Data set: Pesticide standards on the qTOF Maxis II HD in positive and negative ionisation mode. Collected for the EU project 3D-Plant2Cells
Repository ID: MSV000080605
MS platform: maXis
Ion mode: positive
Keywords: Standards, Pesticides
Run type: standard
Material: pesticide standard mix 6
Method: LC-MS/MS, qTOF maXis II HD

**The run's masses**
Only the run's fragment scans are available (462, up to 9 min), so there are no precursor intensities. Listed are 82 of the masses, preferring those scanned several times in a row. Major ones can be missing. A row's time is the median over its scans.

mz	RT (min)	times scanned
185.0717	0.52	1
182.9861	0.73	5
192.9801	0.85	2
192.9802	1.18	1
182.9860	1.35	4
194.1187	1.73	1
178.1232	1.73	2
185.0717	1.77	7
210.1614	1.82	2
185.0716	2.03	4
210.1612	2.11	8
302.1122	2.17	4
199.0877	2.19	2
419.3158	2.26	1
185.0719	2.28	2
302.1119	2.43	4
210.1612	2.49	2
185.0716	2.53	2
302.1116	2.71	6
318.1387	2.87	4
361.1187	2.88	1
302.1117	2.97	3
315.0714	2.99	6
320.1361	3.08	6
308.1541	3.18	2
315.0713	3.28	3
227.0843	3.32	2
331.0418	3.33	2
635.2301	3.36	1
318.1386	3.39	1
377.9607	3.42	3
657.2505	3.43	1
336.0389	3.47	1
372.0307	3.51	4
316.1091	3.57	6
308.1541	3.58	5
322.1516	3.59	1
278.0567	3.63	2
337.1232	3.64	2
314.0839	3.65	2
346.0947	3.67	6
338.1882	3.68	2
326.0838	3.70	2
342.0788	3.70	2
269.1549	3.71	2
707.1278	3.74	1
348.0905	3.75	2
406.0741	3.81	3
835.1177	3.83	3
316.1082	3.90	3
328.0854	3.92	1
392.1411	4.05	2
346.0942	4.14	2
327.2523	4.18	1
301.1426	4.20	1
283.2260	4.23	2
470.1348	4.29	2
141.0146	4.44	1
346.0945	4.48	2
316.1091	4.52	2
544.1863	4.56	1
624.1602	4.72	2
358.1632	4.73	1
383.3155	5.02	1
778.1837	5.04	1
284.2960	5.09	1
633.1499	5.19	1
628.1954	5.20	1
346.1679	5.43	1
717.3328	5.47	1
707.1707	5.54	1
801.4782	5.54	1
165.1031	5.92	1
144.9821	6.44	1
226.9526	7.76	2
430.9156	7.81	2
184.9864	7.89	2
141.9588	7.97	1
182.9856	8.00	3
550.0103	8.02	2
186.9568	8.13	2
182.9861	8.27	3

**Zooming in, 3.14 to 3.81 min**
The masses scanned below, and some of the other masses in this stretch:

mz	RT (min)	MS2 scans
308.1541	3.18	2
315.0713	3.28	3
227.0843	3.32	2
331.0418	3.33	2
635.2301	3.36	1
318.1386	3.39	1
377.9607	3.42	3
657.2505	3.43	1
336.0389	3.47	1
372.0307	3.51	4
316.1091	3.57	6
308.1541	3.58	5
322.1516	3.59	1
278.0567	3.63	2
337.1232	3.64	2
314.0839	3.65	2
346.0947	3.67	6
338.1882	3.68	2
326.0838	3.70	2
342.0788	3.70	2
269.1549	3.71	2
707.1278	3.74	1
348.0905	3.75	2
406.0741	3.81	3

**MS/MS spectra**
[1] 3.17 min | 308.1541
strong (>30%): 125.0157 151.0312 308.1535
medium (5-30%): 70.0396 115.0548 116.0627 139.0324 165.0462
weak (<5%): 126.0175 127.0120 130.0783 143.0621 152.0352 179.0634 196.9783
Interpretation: Neutral formula C16H22ClN3O ([M+H]+); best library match Tebuconazole, SMILES CC(C)(C)C(O)(CCc1ccc(Cl)cc1)Cn1cncn1.
Assigned peaks: 115.0548 C9H7+ | 116.0627 C9H8+• | 125.0157 C7H6Cl+ chlorobenzyl | 143.0621 C8H12Cl+ | 151.0312 C9H8Cl+ | 165.0462 C10H10Cl+ | 308.1535 C16H23ClN3O+ precursor

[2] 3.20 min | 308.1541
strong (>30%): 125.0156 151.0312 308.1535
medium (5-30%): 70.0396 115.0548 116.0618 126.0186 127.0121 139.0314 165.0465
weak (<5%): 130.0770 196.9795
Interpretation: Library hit: Tebuconazole; C16H22ClN3O; [M+H]+; CC(C)(C)C(O)(CCc1ccc(Cl)cc1)Cn1cncn1.
Assigned peaks: 115.0548 C9H7+ | 116.0618 C9H8+• | 125.0156 C7H6Cl+ chlorobenzyl | 139.0314 C8H8Cl+ (piece *CCc1ccc(Cl)cc1) | 151.0312 C9H8Cl+ | 165.0465 C10H10Cl+ | 308.1535 C16H23ClN3O+ precursor

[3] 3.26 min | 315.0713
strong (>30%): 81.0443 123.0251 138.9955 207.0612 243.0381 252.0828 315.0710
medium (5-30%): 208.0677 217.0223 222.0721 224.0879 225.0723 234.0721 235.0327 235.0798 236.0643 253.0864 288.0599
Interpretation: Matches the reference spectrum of Nuarimol. Formula C17H12ClFN2O, ion [M+H]+, structure OC(c1ccc(F)cc1)(c1cncnc1)c1ccccc1Cl.
Assigned peaks: 81.0443 C4H5N2+ (piece *c1cncnc1) | 123.0251 C7H4FO+ | 138.9955 C7H4ClO+ | 207.0612 C15H8F+ | 217.0223 C13H7ClF+ | 222.0721 C15H9FN+ | 224.0879 C15H11FN+ | 225.0723 C15H10FO+ | 234.0721 C16H9FN+ | 235.0327 C13H9ClFO+ (piece *C(O)(c1ccc(F)cc1)c1ccccc1Cl) | 235.0798 C16H10FN+• | 243.0381 C15H9ClF+ | 252.0828 C16H11FNO+ | 288.0599 C16H12ClFNO+ | 315.0710 C17H13ClFN2O+ precursor

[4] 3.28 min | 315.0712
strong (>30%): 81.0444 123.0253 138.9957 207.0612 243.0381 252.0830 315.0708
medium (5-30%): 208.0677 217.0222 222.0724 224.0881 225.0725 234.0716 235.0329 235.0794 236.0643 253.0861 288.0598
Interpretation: [M+H]+, C17H12ClFN2O, OC(c1ccc(F)cc1)(c1cncnc1)c1ccccc1Cl, Nuarimol [level 2].
Assigned peaks: 81.0444 C4H5N2+ (piece *c1cncnc1) | 123.0253 C7H4FO+ | 138.9957 C7H4ClO+ | 207.0612 C15H8F+ | 217.0222 C13H7ClF+ | 222.0724 C15H9FN+ | 224.0881 C15H11FN+ | 225.0725 C15H10FO+ | 234.0716 C16H9FN+ | 235.0329 C13H9ClFO+ (piece *C(O)(c1ccc(F)cc1)c1ccccc1Cl) | 235.0794 C16H10FN+• | 243.0381 C15H9ClF+ | 252.0830 C16H11FNO+ | 288.0598 C16H12ClFNO+ | 315.0708 C17H13ClFN2O+ precursor

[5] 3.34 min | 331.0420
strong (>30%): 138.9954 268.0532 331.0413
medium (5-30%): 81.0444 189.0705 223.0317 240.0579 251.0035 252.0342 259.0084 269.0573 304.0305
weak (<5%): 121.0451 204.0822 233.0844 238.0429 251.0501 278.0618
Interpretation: Level 2: Fenarimol | C17H12Cl2N2O | [M+H]+ | OC(c1ccc(Cl)cc1)(c1cncnc1)c1ccccc1Cl.
Assigned peaks: 81.0444 C4H5N2+ (piece *c1cncnc1) | 138.9954 C7H4ClO+ | 189.0705 C15H9+ | 204.0822 C15H10N+ | 223.0317 C15H8Cl+ | 238.0429 C15H9ClN+ | 240.0579 C15H11ClN+ | 251.0035 C13H9Cl2O+ (piece *C(O)(c1ccc(Cl)cc1)c1ccccc1Cl) | 259.0084 C15H9Cl2+ | 268.0532 C16H11ClNO+ | 304.0305 C16H12Cl2NO+ | 331.0413 C17H13Cl2N2O+ precursor

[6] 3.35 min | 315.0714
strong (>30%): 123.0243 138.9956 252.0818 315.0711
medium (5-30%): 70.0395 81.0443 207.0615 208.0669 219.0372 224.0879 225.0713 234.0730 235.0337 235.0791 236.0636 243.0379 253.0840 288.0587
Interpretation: Neutral formula C17H12ClFN2O ([M+H]+); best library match Nuarimol, SMILES OC(c1ccc(F)cc1)(c1cncnc1)c1ccccc1Cl.
Assigned peaks: 81.0443 C4H5N2+ (piece *c1cncnc1) | 123.0243 C7H4FO+ | 138.9956 C7H4ClO+ | 207.0615 C15H8F+ | 219.0372 C13H9ClF+ | 224.0879 C15H11FN+ | 225.0713 C15H10FO+ | 234.0730 C16H9FN+ | 235.0337 C13H9ClFO+ (piece *C(O)(c1ccc(F)cc1)c1ccccc1Cl) | 235.0791 C16H10FN+• | 243.0379 C15H9ClF+ | 252.0818 C16H11FNO+ | 288.0587 C16H12ClFNO+ | 315.0711 C17H13ClFN2O+ precursor

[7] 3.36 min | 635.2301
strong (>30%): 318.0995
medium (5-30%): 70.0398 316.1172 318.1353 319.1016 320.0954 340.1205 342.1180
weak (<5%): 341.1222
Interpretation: Small ions: 70.0398 C2H4N3+. Tentative formulas, best first: C24H40N2NaO16+ 0.30. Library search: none.

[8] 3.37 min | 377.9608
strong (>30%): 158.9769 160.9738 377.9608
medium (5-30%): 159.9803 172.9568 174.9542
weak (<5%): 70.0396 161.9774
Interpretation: Reads as inorganic or metal-containing ion. Confidence 0.80.

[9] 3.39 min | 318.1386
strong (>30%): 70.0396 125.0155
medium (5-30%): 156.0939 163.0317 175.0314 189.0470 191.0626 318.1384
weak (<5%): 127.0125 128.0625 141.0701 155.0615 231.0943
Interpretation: [M+H]+ of Triticonazole (C17H20ClN3O); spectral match. CC1(C)CCC(=Cc2ccc(Cl)cc2)C1(O)Cn1cncn1 No standard was run, so an isomer is possible.
Assigned peaks: 125.0155 C7H6Cl+ chlorobenzyl | 141.0701 C11H9+ | 155.0615 C10H7N2+ | 163.0317 C10H8Cl+ | 175.0314 C11H8Cl+ | 189.0470 C12H10Cl+ | 191.0626 C12H12Cl+ | 231.0943 C15H16Cl+ | 318.1384 C17H21ClN3O+ precursor

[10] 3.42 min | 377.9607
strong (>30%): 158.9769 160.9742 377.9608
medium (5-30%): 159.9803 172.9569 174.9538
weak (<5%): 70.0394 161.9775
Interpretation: Reads as inorganic or metal-containing ion. Confidence 0.80.

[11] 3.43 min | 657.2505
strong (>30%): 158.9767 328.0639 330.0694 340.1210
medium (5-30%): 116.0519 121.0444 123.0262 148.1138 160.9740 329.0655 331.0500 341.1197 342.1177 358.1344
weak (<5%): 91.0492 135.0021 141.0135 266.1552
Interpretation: Elutes with scan 9, and together they fit one molecule, C17H20ClN3O, as [M+H]+ there and [2M+Na]+ here. [2M+Na]+ of C17H20ClN3O; best candidate, uncertain: Triticonazole, CC1(C)CCC(=Cc2ccc(Cl)cc2)C1(O)Cn1cncn1. Another ion of the same compound would help confirm this. Confidence 0.66.
Assigned peaks: 158.9767 C7H5Cl2+ | 330.0694 C21H13ClNO+ | 341.1197 C17H23Cl2N2O+ | 342.1177 C24H19Cl+•

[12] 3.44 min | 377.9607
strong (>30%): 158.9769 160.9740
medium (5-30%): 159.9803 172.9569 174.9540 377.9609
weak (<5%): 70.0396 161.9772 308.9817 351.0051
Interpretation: Reads as inorganic or metal-containing ion. Confidence 0.80.

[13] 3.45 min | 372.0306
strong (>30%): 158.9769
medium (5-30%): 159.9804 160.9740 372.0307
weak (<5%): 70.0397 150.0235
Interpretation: Tetraconazole, C13H11Cl2F4N3O, [M+H]+, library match (level 2). SMILES FC(F)C(F)(F)OCC(Cn1cncn1)c1ccc(Cl)cc1Cl.
Assigned peaks: 150.0235 C4H6ClFN3+ | 372.0307 C13H12Cl2F4N3O+ precursor

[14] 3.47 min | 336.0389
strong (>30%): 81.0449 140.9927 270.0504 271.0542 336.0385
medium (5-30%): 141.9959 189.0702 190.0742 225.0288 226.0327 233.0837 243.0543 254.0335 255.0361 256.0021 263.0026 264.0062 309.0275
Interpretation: Precursor loses HCN to 309.0275. Small ions: 81.0449 C4H5N2+. Formula: undetermined. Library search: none.

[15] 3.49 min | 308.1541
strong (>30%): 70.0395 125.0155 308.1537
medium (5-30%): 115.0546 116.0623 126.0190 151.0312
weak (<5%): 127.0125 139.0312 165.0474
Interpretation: Tebuconazole, C16H22ClN3O, [M+H]+, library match (level 2). SMILES CC(C)(C)C(O)(CCc1ccc(Cl)cc1)Cn1cncn1.
Assigned peaks: 115.0546 C9H7+ | 116.0623 C9H8+• | 125.0155 C7H6Cl+ chlorobenzyl | 139.0312 C8H8Cl+ (piece *CCc1ccc(Cl)cc1) | 151.0312 C9H8Cl+ | 165.0474 C10H10Cl+ | 308.1537 C16H23ClN3O+ precursor

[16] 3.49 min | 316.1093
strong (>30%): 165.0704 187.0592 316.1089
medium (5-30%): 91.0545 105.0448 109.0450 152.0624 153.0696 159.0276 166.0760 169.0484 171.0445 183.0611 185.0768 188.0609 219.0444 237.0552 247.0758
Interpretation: Level 3: C16H15F2N3Si | [M+H]+ | Flusilazole or isomer | c1ncn(C[Si](C)(c2ccc(F)cc2)c2ccc(F)cc2)n1

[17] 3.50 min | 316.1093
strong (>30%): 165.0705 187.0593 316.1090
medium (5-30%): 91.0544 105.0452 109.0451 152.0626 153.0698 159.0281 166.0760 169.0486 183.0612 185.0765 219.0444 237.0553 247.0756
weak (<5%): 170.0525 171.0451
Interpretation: Level 3: C16H15F2N3Si | [M+H]+ | Flusilazole or isomer | C[Si](Cn1cncn1)(c1ccc(F)cc1)c1ccc(F)cc1

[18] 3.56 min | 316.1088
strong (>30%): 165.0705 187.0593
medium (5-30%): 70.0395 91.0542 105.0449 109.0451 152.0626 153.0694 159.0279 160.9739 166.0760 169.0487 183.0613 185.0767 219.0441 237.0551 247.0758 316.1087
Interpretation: C16H15F2N3Si, [M+H]+: Flusilazole or an isomer (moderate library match). C[Si](Cn1cncn1)(c1ccc(F)cc1)c1ccc(F)cc1

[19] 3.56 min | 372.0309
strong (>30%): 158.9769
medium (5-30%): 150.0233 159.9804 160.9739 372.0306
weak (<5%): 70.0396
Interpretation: [M+H]+ of Tetraconazole (C13H11Cl2F4N3O); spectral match. FC(F)C(F)(F)OCC(Cn1cncn1)c1ccc(Cl)cc1Cl.
Assigned peaks: 150.0233 C4H6ClFN3+ | 372.0306 C13H12Cl2F4N3O+ precursor

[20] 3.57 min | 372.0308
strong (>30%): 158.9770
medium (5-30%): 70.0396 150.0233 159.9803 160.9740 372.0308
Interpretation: [M+H]+ of Tetraconazole (C13H11Cl2F4N3O); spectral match. FC(F)C(F)(F)OCC(Cn1cncn1)c1ccc(Cl)cc1Cl.
Assigned peaks: 150.0233 C4H6ClFN3+ | 372.0308 C13H12Cl2F4N3O+ precursor

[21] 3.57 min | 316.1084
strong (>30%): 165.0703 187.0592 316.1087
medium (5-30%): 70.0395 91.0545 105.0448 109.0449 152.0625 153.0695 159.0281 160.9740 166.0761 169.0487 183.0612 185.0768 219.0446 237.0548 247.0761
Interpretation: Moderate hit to Flusilazole, C[Si](Cn1cncn1)(c1ccc(F)cc1)c1ccc(F)cc1; C16H15F2N3Si as [M+H]+. The formula is firmer than the structure.

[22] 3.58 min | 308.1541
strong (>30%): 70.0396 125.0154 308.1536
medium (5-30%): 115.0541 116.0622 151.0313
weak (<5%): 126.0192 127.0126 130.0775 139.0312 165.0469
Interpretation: Putatively Tebuconazole (C16H22ClN3O, [M+H]+): CC(C)(C)C(O)(CCc1ccc(Cl)cc1)Cn1cncn1 No standard was run, so an isomer is possible.
Assigned peaks: 115.0541 C9H7+ | 116.0622 C9H8+• | 125.0154 C7H6Cl+ chlorobenzyl | 139.0312 C8H8Cl+ (piece *CCc1ccc(Cl)cc1) | 151.0313 C9H8Cl+ | 165.0469 C10H10Cl+ | 308.1536 C16H23ClN3O+ precursor

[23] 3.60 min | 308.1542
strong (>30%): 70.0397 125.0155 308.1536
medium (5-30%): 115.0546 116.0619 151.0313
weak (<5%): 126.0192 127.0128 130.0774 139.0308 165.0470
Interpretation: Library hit: Tebuconazole; C16H22ClN3O; [M+H]+; CC(C)(C)C(O)(CCc1ccc(Cl)cc1)Cn1cncn1.
Assigned peaks: 115.0546 C9H7+ | 116.0619 C9H8+• | 125.0155 C7H6Cl+ chlorobenzyl | 139.0308 C8H8Cl+ (piece *CCc1ccc(Cl)cc1) | 151.0313 C9H8Cl+ | 165.0470 C10H10Cl+ | 308.1536 C16H23ClN3O+ precursor

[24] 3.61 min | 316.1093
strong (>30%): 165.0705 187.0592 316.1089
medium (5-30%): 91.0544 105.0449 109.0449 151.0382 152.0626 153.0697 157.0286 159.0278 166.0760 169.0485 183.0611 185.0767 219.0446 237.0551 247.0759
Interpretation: Level 3: C16H15F2N3Si | [M+H]+ | Flusilazole or isomer | C[Si](Cn1cncn1)(c1ccc(F)cc1)c1ccc(F)cc1

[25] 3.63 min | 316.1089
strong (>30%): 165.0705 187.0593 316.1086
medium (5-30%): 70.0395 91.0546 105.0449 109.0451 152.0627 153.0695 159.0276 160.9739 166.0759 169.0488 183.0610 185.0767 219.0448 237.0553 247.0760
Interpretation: Level 3: C16H15F2N3Si | [M+H]+ | Flusilazole or isomer | C[Si](Cn1cncn1)(c1ccc(F)cc1)c1ccc(F)cc1

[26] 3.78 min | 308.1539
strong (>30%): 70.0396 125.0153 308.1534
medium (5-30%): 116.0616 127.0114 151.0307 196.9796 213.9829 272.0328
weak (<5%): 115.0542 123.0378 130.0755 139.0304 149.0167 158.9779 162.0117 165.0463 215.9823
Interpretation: [M+H]+ of C16H22ClN3O: Tebuconazole, CC(C)(C)C(O)(CCc1ccc(Cl)cc1)Cn1cncn1. Confidence 0.97.
Assigned peaks: 115.0542 C9H7+ | 116.0616 C9H8+• | 125.0153 C7H6Cl+ chlorobenzyl | 151.0307 C9H8Cl+ | 162.0117 C9H5ClN+ | 165.0463 C10H10Cl+ | 308.1534 C16H23ClN3O+ precursor
Possible structures for C16H22ClN3O [M+H]+ (probability): Tebuconazole, CC(C)(C)C(O)(CCc1ccc(Cl)cc1)Cn1cncn1: 97% | none of these: 3%

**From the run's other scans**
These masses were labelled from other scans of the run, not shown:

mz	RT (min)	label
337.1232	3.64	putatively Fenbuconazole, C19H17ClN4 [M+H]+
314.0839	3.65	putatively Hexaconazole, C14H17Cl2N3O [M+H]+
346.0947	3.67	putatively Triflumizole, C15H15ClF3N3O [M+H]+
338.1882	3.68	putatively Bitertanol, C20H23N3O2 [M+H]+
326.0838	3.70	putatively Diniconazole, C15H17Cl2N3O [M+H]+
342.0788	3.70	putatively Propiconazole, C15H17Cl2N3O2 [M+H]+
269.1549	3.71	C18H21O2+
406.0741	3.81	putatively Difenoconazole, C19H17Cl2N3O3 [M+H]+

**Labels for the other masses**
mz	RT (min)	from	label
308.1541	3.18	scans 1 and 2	putatively Tebuconazole, C16H22ClN3O [M+H]+
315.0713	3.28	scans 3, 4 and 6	putatively Nuarimol, C17H12ClFN2O [M+H]+
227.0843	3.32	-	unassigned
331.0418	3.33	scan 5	putatively Fenarimol, C17H12Cl2N2O [M+H]+
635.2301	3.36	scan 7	unassigned
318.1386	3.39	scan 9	putatively Triticonazole, C17H20ClN3O [M+H]+
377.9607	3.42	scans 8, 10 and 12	probably an inorganic or metal-containing ion
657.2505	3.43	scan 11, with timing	probably [2M+Na]+ of the molecule that gives 318.1386 (putatively Triticonazole)
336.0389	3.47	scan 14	unassigned
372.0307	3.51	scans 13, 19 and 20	putatively Tetraconazole, C13H11Cl2F4N3O [M+H]+
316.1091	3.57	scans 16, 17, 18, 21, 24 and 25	tentatively Flusilazole or an isomer, C16H15F2N3Si [M+H]+
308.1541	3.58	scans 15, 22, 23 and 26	putatively Tebuconazole, C16H22ClN3O [M+H]+
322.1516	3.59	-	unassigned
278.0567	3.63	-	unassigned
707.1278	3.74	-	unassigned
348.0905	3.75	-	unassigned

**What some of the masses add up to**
- At 3.39 min, 2 masses probably come from one molecule, putatively Triticonazole (C17H20ClN3O): 318.1386 [M+H]+ and 657.2505 [2M+Na]+.